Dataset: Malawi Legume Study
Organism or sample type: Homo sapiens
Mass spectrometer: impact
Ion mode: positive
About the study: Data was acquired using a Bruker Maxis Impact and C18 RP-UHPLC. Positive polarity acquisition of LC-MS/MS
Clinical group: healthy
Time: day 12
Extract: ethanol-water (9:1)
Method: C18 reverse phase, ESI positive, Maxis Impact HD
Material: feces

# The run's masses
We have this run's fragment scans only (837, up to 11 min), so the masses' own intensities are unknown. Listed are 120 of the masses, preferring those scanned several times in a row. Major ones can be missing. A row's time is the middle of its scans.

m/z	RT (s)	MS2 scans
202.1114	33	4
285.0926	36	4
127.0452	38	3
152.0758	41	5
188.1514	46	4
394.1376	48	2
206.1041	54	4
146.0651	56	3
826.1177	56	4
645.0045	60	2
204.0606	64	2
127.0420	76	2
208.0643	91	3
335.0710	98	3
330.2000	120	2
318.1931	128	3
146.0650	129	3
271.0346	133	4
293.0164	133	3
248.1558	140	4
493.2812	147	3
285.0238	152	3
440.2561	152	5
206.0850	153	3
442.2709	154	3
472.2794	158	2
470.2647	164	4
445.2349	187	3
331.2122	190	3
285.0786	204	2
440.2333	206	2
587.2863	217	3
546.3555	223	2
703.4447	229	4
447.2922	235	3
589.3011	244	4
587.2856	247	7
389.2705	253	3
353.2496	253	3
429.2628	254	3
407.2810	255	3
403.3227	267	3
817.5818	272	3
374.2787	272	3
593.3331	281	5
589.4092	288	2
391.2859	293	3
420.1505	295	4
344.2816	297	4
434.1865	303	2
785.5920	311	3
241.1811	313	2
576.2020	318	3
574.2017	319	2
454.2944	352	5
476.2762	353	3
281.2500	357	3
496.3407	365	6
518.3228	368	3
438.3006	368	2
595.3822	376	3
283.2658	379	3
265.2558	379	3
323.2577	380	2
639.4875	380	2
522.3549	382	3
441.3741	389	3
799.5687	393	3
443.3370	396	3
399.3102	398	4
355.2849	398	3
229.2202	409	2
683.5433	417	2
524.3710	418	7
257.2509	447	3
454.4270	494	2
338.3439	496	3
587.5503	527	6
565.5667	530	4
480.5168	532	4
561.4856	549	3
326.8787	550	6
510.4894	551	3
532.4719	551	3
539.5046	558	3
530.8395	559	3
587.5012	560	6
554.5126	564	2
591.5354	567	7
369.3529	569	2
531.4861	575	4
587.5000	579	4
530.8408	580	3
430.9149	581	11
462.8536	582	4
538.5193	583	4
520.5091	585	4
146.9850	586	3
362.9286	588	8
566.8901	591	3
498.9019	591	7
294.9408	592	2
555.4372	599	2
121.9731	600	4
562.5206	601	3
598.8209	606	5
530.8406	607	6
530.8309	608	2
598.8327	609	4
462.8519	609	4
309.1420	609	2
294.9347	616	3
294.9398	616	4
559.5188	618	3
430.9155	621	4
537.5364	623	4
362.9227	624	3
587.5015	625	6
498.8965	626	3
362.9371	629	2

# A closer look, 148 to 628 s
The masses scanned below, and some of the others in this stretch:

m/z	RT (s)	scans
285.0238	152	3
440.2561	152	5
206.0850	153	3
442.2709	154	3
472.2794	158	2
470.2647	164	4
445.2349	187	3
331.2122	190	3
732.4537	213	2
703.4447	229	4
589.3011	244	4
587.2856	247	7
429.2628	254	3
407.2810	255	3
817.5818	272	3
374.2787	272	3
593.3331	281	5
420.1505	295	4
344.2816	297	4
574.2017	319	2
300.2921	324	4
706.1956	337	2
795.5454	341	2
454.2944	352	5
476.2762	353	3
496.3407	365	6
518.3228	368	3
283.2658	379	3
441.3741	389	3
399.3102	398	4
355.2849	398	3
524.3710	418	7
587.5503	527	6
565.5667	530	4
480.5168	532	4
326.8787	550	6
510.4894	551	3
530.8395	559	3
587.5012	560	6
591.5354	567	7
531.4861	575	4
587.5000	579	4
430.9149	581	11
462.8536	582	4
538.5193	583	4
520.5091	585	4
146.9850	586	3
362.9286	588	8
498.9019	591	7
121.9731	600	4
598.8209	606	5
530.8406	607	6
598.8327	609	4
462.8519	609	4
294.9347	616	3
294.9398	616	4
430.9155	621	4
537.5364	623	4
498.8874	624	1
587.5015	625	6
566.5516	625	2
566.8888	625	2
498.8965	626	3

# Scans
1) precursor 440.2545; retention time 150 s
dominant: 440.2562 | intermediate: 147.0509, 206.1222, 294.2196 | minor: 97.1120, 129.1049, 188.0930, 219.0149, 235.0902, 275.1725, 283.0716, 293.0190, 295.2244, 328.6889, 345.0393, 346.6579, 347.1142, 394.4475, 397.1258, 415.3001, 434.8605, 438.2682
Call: The ion is C25H34N3O4+. A better scan would help confirm this.

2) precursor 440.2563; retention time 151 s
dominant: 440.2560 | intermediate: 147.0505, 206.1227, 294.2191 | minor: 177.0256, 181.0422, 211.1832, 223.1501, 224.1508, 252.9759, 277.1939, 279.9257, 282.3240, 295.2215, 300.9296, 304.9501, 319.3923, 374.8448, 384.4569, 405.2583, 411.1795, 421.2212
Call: The ion is C25H34N3O4+. A better scan would help confirm this.

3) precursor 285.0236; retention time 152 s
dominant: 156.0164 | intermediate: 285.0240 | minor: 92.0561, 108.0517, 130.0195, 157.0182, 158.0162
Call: The ion is C10H10ClN4O2S+. A better scan would help confirm this. Some main peaks are unassigned, so the spectrum may be mixed.

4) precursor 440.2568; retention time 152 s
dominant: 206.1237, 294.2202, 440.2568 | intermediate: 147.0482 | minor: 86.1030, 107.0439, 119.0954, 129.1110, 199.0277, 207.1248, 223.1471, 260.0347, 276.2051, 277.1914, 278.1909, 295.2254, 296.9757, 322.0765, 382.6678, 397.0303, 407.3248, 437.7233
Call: Likely formula C25H33N3O4 ([M+H]+, ion C25H34N3O4+).

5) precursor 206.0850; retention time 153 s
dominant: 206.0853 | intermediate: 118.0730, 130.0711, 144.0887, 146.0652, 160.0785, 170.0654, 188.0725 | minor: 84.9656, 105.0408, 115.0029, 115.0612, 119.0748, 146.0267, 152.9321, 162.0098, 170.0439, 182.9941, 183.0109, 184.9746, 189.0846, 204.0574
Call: Tentative composition C8H16NO3S+. A better scan would help confirm this.

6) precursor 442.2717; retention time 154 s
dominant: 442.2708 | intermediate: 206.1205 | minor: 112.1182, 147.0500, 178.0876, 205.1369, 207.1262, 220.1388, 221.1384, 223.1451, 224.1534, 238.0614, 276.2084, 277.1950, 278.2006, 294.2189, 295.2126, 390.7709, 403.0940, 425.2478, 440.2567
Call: Likely formula C25H35N3O4 ([M+H]+, ion C25H36N3O4+).

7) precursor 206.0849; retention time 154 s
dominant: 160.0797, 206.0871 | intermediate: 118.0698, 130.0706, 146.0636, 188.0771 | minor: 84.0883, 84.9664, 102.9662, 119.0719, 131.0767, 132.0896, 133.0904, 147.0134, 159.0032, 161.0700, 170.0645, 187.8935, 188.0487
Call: Losses from the precursor: CH2O2 to 160.0797, C2H4O2 to 146.0636.

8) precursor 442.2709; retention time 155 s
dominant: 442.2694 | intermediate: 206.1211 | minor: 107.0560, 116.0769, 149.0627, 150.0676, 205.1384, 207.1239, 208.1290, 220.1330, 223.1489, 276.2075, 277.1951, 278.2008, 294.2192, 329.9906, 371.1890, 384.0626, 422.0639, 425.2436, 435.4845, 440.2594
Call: Tentative composition C25H36N3O4+. A better scan would help confirm this.

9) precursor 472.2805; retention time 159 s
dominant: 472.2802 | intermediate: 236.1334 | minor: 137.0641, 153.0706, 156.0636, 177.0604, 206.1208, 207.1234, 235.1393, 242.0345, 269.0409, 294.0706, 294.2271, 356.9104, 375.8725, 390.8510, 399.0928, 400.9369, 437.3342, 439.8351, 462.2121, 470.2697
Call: Tentative composition C26H38N3O5+. A better scan would help confirm this.

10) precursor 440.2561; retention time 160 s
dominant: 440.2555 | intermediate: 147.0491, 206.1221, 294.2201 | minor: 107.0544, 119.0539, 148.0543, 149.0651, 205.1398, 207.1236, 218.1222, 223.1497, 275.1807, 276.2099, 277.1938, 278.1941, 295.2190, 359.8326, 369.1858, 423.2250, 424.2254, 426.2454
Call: The ion is C25H34N3O4+. A better scan would help confirm this.

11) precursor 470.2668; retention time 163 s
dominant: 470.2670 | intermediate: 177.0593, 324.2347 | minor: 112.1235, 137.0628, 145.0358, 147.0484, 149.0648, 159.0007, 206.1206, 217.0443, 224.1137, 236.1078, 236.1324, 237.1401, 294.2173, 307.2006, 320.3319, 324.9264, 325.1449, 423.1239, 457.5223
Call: Tentative composition C26H36N3O5+. A better scan would help confirm this.

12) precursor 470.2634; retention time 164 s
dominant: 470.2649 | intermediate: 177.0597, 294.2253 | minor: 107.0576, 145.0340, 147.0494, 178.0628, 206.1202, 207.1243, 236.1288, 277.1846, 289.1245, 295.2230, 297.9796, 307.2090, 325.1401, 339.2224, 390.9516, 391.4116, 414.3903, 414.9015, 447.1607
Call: Tentative composition C26H36N3O5+. A better scan would help confirm this.

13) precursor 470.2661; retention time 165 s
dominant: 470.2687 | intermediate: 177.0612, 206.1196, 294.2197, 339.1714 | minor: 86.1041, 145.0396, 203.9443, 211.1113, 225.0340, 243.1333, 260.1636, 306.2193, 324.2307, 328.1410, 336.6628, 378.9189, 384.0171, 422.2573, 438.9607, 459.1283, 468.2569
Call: The ion is C26H36N3O5+. A better scan would help confirm this.

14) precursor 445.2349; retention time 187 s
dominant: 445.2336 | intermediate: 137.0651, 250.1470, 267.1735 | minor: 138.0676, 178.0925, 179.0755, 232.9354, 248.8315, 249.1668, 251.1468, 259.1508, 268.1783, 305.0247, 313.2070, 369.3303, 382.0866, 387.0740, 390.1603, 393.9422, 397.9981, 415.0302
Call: The ion is C24H33N2O6+. A better scan would help confirm this.
Annotated peaks:
- 267.1735 C19H23O+
- 445.2336 C24H33N2O6+ (precursor)
Ranked candidates for C24H32N2O6 [M+H]+:
- JBIR-94, COc1cc(CCC(=O)NCCCCNC(=O)CCc2ccc(O)c(OC)c2)ccc1O, p=33%
- none of these, p=67%

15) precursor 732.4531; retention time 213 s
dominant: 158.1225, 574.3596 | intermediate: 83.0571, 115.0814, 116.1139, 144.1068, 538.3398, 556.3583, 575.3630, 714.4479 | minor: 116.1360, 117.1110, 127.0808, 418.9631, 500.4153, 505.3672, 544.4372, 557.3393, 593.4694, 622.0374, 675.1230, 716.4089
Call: Tentative composition C37H66NO13+.

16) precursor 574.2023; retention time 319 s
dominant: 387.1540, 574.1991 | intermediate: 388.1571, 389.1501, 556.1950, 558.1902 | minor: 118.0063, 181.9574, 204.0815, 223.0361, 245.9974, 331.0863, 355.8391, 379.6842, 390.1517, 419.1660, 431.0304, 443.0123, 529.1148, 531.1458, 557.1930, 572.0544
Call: Candidate ion formulas, none certain: C30H33NNaO9+ 0.12.

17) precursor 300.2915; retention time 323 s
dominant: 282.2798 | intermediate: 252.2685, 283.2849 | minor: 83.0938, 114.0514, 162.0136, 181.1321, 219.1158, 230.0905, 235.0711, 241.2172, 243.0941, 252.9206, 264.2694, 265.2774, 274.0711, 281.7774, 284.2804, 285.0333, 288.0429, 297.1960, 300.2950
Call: Likely formula C18H37NO2 ([M+H]+, ion C18H38NO2+).
Annotated peaks:
- 241.2172 C15H29O2+
- 252.2685 C17H34N+
- 264.2694 C18H34N+
- 282.2798 C18H36NO+

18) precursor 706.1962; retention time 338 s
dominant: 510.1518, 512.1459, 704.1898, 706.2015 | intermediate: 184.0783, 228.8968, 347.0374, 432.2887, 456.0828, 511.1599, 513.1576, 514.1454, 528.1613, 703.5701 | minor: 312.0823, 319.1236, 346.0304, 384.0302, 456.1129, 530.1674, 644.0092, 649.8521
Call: Tentative composition C30H37NNaO17+.
Annotated peaks:
- 319.1236 C10H23O11+
- 706.2015 C30H37NNaO17+ (precursor)

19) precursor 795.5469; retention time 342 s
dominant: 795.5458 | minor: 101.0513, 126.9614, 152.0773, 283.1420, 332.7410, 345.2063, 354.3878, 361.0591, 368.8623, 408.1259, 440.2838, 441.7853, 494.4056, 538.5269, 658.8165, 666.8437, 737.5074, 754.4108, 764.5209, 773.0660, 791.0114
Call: Tentative composition C39H80NaO14+. This ion alone may not settle the call.

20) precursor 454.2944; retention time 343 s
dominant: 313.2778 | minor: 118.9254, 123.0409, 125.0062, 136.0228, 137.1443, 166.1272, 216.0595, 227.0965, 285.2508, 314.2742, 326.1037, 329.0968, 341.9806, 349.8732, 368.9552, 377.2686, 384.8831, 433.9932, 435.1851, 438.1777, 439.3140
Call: The ion is C21H45NO7P+. Some main peaks are unassigned, so the spectrum may be mixed.

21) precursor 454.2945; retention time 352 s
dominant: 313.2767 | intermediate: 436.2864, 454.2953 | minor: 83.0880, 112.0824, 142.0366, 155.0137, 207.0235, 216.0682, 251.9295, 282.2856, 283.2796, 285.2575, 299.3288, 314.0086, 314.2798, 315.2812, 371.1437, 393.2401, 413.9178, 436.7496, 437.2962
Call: The ion is C21H45NO7P+. A better scan would help confirm this.

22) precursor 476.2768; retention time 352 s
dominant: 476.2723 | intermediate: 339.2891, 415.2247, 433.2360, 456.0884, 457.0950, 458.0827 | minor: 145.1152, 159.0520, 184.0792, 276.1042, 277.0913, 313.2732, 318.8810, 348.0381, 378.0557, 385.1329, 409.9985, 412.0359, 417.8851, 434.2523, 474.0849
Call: The ion is C21H44NNaO7P+. A better scan would help confirm this.

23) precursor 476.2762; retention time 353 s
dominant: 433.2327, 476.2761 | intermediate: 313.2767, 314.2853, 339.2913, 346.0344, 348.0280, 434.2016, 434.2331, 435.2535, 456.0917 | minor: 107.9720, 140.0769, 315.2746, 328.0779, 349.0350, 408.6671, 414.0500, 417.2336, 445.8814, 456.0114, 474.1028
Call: A weak lead: LPE 16:0, C21H44NO7P, [M+Na]+.

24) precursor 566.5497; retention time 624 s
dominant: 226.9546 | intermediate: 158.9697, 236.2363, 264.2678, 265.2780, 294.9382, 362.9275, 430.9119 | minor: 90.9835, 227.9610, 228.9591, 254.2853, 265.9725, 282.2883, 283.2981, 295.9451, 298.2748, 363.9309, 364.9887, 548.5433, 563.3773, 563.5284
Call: Tentative composition C36H72NO3+. Some main peaks are unassigned, so the spectrum may be mixed.

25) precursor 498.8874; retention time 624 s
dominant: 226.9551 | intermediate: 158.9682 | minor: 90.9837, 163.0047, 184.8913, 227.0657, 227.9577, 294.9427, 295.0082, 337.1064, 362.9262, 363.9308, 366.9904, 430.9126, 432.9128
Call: Likely inorganic or metal-containing ion.

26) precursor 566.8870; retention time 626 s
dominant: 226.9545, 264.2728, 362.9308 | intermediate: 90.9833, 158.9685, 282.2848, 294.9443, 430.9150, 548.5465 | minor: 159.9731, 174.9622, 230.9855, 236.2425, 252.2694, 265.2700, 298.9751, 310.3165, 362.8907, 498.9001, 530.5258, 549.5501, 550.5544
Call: Likely salt cluster ion. A better scan would help confirm this.

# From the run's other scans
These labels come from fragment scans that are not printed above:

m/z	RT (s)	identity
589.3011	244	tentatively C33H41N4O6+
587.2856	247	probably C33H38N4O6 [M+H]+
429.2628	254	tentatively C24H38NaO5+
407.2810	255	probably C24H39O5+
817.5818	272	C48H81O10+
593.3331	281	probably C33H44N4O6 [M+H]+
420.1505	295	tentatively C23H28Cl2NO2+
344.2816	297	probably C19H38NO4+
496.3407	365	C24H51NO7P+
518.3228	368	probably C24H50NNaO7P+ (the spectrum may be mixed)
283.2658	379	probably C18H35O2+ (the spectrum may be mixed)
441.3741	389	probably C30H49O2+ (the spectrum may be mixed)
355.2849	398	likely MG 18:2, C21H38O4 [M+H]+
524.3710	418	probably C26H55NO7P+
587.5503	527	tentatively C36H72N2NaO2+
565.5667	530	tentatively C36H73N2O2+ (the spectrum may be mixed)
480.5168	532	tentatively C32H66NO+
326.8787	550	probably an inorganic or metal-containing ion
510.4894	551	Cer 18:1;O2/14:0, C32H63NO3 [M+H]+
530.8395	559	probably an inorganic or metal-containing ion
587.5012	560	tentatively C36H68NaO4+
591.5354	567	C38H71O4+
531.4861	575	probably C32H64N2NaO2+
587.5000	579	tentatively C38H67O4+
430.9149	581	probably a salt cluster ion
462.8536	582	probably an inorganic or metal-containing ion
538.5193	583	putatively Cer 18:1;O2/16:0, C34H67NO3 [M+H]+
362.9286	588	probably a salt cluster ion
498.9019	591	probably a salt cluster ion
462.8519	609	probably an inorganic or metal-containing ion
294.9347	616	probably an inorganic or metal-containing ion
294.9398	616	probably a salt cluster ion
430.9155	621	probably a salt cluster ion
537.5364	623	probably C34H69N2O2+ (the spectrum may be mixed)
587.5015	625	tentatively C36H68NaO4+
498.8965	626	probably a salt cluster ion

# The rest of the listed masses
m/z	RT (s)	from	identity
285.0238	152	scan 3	probably C10H10ClN4O2S+ (the spectrum may be mixed)
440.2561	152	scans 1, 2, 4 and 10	probably C25H33N3O4 [M+H]+
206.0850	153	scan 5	tentatively C8H16NO3S+
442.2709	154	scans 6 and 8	probably C25H35N3O4 [M+H]+
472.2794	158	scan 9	tentatively C26H38N3O5+
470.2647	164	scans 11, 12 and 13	tentatively C26H36N3O5+
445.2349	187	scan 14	probably C24H33N2O6+
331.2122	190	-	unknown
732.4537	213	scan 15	tentatively C37H66NO13+
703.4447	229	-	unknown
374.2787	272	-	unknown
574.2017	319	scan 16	unknown
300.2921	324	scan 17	probably C18H37NO2 [M+H]+
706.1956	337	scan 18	tentatively C30H37NNaO17+
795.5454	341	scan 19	tentatively C39H80NaO14+
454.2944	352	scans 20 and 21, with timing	probably [M+H]+ of the molecule that gives 476.2762 (tentatively LPE 16:0)
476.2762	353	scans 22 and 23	tentatively LPE 16:0, C21H44NO7P [M+Na]+
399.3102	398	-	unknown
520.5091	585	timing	probably [M+H-H2O]+ of the molecule that gives 538.5193 (putatively Cer 18:1;O2/16:0)
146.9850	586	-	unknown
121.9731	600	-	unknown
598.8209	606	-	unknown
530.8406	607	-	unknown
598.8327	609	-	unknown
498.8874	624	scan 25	probably an inorganic or metal-containing ion
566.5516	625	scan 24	tentatively C36H72NO3+ (the spectrum may be mixed)
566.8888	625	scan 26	probably a salt cluster ion

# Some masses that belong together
- At 353 s, 2 masses probably come from one molecule, tentatively LPE 16:0 (C21H44NO7P): 476.2762 [M+Na]+ and 454.2944 [M+H]+.
- At 583 s, 2 masses probably come from one molecule, putatively Cer 18:1;O2/16:0 (C34H67NO3): 538.5193 [M+H]+ and 520.5091 [M+H-H2O]+.